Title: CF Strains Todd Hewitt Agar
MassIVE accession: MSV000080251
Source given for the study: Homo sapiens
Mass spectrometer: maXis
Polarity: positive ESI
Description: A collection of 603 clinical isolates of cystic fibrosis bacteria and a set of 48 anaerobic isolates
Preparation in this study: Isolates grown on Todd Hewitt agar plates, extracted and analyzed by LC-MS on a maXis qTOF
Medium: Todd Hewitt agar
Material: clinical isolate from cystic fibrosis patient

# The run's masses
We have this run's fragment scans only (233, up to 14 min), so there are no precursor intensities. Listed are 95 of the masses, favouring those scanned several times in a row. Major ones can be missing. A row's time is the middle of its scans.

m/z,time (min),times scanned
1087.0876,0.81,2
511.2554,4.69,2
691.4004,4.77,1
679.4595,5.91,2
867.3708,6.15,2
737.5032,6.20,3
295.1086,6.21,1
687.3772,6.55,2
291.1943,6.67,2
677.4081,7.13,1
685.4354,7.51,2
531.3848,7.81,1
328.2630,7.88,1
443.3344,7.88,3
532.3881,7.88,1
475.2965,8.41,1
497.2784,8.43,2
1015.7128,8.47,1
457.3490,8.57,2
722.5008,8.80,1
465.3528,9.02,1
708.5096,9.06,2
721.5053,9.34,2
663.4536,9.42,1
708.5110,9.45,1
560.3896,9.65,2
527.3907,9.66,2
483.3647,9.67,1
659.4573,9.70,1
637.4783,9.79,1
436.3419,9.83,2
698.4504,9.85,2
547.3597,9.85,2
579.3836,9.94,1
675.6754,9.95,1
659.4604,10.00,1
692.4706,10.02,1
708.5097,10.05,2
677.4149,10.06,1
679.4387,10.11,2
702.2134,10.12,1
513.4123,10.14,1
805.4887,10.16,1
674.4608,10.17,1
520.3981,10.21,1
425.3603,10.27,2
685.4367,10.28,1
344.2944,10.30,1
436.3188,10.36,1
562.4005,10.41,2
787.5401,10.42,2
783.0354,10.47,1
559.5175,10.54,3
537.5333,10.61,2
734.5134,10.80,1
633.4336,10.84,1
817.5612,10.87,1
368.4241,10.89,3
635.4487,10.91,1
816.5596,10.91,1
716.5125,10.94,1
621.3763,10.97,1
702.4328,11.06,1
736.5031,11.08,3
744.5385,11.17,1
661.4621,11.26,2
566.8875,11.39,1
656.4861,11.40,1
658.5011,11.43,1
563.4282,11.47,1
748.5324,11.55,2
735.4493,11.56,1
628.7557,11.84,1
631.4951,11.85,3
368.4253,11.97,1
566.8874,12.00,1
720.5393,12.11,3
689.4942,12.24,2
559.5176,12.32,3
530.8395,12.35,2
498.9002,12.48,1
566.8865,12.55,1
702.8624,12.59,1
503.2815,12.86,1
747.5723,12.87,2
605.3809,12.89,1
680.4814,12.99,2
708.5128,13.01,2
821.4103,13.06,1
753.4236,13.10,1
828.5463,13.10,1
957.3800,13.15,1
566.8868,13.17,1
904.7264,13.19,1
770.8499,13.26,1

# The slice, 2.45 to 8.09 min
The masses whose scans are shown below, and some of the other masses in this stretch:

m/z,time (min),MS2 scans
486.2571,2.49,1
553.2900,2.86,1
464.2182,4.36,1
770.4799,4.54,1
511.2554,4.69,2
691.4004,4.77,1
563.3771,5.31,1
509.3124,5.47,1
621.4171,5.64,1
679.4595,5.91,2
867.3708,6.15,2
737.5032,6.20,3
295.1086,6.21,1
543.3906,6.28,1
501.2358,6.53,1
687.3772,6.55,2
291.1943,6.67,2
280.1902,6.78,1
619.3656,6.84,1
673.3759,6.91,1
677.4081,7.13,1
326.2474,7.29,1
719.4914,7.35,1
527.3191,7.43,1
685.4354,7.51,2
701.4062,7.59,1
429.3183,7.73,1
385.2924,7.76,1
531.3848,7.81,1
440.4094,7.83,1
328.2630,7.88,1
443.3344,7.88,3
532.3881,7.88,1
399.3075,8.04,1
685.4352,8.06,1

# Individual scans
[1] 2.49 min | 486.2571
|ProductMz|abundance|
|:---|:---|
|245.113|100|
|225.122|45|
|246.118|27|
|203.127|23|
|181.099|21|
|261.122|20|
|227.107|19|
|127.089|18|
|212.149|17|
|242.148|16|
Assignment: No confident formula. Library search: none.

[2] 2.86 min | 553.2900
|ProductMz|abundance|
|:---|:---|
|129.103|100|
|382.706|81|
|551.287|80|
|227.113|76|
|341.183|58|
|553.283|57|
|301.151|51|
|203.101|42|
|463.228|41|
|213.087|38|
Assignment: No confident formula. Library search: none.

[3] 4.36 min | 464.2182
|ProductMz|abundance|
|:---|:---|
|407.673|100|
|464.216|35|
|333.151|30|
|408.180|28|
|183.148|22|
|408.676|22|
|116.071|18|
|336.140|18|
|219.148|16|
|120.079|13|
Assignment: By mass alone: 116.071 C5H10NO2+. No confident formula. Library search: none.

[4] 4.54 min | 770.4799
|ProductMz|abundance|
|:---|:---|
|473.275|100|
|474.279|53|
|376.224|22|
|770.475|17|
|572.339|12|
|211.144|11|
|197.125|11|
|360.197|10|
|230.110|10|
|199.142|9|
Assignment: Likely formula C40H63N7O8 ([M+H]+, ion C40H64N7O8+). Confidence 0.85. Likely class: Polypeptides. This scan alone may not settle the call.
Possible structures for C40H63N7O8 [M+H]+ (probability): CC(C)CC(NC(=O)C(Cc1ccccc1)NC(=O)C1CCCN1C(=O)C1CCCN1C(=O)C(NC(=O)C(NC(=O)C(N)C(C)C)C(C)C)C(C)C)C(=O)O (in silico), p=0.13 | not listed, p=0.87
Fragment ions: m/z 770.475 precursor | m/z 211.144 C11H19N2O2+ | m/z 197.125 C5H17N4O4+

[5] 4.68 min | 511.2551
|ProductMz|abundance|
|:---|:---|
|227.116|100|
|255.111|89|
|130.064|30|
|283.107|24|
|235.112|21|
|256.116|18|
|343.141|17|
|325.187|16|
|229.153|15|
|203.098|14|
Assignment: Likely formula C27H34N4O6 ([M+H]+, ion C27H35N4O6+). This scan alone may not settle the call. Confidence 0.90.
Fragment ions: m/z 343.141 C17H19N4O4+ | m/z 283.107 C16H15N2O3+ | m/z 255.111 C15H15N2O2+ | m/z 235.112 C17H15O+ | m/z 229.153 C11H21N2O3+ | m/z 227.116 C14H15N2O+ | m/z 130.064 C9H8N+

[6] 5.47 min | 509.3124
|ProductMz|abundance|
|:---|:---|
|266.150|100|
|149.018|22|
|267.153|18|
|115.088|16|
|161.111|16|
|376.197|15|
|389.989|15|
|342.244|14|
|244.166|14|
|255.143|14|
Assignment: Tentative composition C32H42N2NaO2+. This scan alone may not settle the call. Much of the strong signal is not assigned to this ion.

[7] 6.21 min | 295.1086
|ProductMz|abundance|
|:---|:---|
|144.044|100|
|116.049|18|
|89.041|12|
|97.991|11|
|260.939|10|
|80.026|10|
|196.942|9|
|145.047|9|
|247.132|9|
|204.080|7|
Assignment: Likely formula C17H14N2O3 ([M+H]+, ion C17H15N2O3+). Confidence 0.94.
Possible structures for C17H14N2O3 [M+H]+ (probability): 2-(1H-indol-3-yl)-N-(2-methoxyphenyl)-2-oxoacetamide, COc1ccccc1NC(=O)C(=O)c1c[nH]c2ccccc12, p=0.20 | Cephalandole B, COC(=O)c1ccccc1NC(=O)c1c[nH]c2ccccc12, p=0.16 | 2-(1H-indol-3-yl)-N-(3-methoxyphenyl)-2-oxoacetamide, COc1cccc(NC(=O)C(=O)c2c[nH]c3ccccc23)c1, p=0.04 | not listed, p=0.60
Fragment ions: m/z 204.080 C15H10N+ | m/z 144.044 C9H6NO+ | m/z 116.049 C8H6N+

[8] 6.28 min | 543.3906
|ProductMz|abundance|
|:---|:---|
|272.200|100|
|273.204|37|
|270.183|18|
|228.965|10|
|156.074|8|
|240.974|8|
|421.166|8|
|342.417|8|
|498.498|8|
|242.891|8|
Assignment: Tentative composition C36H51N2O2+. This scan alone may not settle the call. Confidence 0.80.
Fragment ions: m/z 272.200 C18H26NO+ | m/z 270.183 C18H24NO+

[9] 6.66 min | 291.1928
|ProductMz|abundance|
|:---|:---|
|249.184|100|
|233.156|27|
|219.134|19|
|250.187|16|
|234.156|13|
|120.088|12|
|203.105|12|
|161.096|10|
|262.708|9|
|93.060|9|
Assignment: Likely formula C18H26O3 ([M+H]+, ion C18H27O3+). This scan alone may not settle the call. Confidence 0.76.
Possible structures for C18H26O3 [M+H]+ (probability): Inocoterone acetate, CCC1=C2CCC3(C)C(OC(C)=O)CCC3C2CCC1=O, p=0.37 | not listed, p=0.63
Fragment ions: m/z 249.184 C16H25O2+ | m/z 203.105 C13H15O2+ | m/z 161.096 C11H13O+

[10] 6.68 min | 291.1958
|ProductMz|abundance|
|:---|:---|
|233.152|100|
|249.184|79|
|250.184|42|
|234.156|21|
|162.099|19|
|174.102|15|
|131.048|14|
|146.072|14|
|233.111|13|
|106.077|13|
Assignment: Likely formula C18H26O3 ([M+H]+, ion C18H27O3+). Confidence 0.73.
Fragment ions: m/z 249.184 C16H25O2+ | m/z 233.152 C15H21O2+ | m/z 131.048 C9H7O+

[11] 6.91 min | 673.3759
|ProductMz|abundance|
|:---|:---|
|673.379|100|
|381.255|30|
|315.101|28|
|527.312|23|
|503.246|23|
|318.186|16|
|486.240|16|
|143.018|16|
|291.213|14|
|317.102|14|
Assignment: Tentative composition C32H58NaO13+.

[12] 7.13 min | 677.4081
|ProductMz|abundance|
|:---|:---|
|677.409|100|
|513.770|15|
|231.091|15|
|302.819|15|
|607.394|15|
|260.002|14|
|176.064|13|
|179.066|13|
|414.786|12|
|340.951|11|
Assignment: Tentative composition C34H61O13+. This scan alone may not settle the call.

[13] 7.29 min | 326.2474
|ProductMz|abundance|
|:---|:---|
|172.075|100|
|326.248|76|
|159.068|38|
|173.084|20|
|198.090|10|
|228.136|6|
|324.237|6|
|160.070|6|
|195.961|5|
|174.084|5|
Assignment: Likely formula C22H31NO ([M+H]+, ion C22H32NO+). This scan alone may not settle the call. Confidence 0.71.
Possible structures for C22H31NO [M+H]+ (probability): 2-[(Z)-dodec-7-enyl]-1-methylquinolin-4-one, CCCCC=CCCCCCCc1cc(=O)c2ccccc2n1C, p=0.04 | 3-[(E)-dodec-1-enyl]-2-methyl-1H-quinolin-4-one, CCCCCCCCCCC=Cc1c(C)[nH]c2ccccc2c1=O, p=0.04 | 2-[(Z)-dodec-5-enyl]-1-methylquinolin-4-one, CCCCCCC=CCCCCc1cc(=O)c2ccccc2n1C, p=0.04 | not listed, p=0.88
Fragment ions: m/z 326.248 precursor | m/z 228.136 C15H18NO+ | m/z 198.090 C13H12NO+ | m/z 172.075 C11H10NO+

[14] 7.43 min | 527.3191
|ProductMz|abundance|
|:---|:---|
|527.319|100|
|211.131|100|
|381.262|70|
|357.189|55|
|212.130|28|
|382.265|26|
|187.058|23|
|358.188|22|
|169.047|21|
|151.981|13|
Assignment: [M+Na]+ of C26H48O9; a weak lead is Rha-C10-C10, CCCCCCCC(CC(=O)O)OC(=O)CC(CCCCCCC)OC1OC(C)C(O)C(O)C1O or something close to it. Confidence 0.52.
Fragment ions: m/z 527.319 precursor | m/z 187.058 C6H12NaO5+ | m/z 169.047 C6H10NaO4+

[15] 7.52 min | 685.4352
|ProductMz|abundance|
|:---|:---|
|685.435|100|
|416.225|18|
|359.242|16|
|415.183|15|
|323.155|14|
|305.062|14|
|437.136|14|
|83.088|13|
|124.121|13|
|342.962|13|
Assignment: The ion is C42H63NaO4P+. Another ion of the same compound would help confirm this.

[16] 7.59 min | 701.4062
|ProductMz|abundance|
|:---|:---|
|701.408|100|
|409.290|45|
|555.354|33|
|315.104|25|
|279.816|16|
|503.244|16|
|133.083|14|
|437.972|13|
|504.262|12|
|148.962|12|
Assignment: Tentative composition C34H62NaO13+. This scan alone may not settle the call.

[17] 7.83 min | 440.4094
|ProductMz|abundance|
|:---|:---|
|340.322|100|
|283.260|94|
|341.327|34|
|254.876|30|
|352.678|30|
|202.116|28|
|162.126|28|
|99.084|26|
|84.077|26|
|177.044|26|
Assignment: Tentative composition C27H54NO3+. Much of the strong signal is not assigned to this ion.

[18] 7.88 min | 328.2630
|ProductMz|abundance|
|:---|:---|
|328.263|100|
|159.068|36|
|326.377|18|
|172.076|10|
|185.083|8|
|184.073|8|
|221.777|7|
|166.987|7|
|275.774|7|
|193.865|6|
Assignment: Tentative composition C22H34NO+.

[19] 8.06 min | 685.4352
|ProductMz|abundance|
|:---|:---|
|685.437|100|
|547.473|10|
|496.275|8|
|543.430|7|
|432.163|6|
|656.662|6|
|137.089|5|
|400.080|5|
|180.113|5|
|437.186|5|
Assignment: The ion is C42H63NaO4P+. Another ion of the same compound would help confirm this.

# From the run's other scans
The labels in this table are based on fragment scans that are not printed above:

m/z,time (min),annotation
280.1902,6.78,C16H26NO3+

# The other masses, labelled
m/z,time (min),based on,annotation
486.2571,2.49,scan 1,unassigned
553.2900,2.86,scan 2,unassigned
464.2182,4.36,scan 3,unassigned
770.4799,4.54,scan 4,probably C40H63N7O8 [M+H]+
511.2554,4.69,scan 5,probably C27H34N4O6 [M+H]+
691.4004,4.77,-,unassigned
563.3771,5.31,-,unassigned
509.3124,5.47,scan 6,tentatively C32H42N2NaO2+ (the spectrum may be mixed)
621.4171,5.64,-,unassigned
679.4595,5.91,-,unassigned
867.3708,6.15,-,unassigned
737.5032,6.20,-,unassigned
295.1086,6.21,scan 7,probably C17H14N2O3 [M+H]+
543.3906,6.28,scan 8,tentatively C36H51N2O2+
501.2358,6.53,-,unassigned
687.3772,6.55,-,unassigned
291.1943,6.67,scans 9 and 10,probably C18H26O3 [M+H]+
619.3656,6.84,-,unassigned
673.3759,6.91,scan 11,tentatively C32H58NaO13+
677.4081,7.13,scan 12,tentatively C34H61O13+
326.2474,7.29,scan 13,probably C22H31NO [M+H]+
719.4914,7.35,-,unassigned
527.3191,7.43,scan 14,"tentatively Rha-C10-C10 or an isomer, C26H48O9 [M+Na]+"
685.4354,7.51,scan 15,probably C42H63NaO4P+
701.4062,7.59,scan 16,tentatively C34H62NaO13+
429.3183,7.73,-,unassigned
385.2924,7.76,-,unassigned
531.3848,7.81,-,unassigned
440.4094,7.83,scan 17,tentatively C27H54NO3+ (the spectrum may be mixed)
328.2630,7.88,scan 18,tentatively C22H34NO+
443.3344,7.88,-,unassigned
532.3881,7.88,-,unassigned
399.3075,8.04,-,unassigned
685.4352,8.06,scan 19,probably C42H63NaO4P+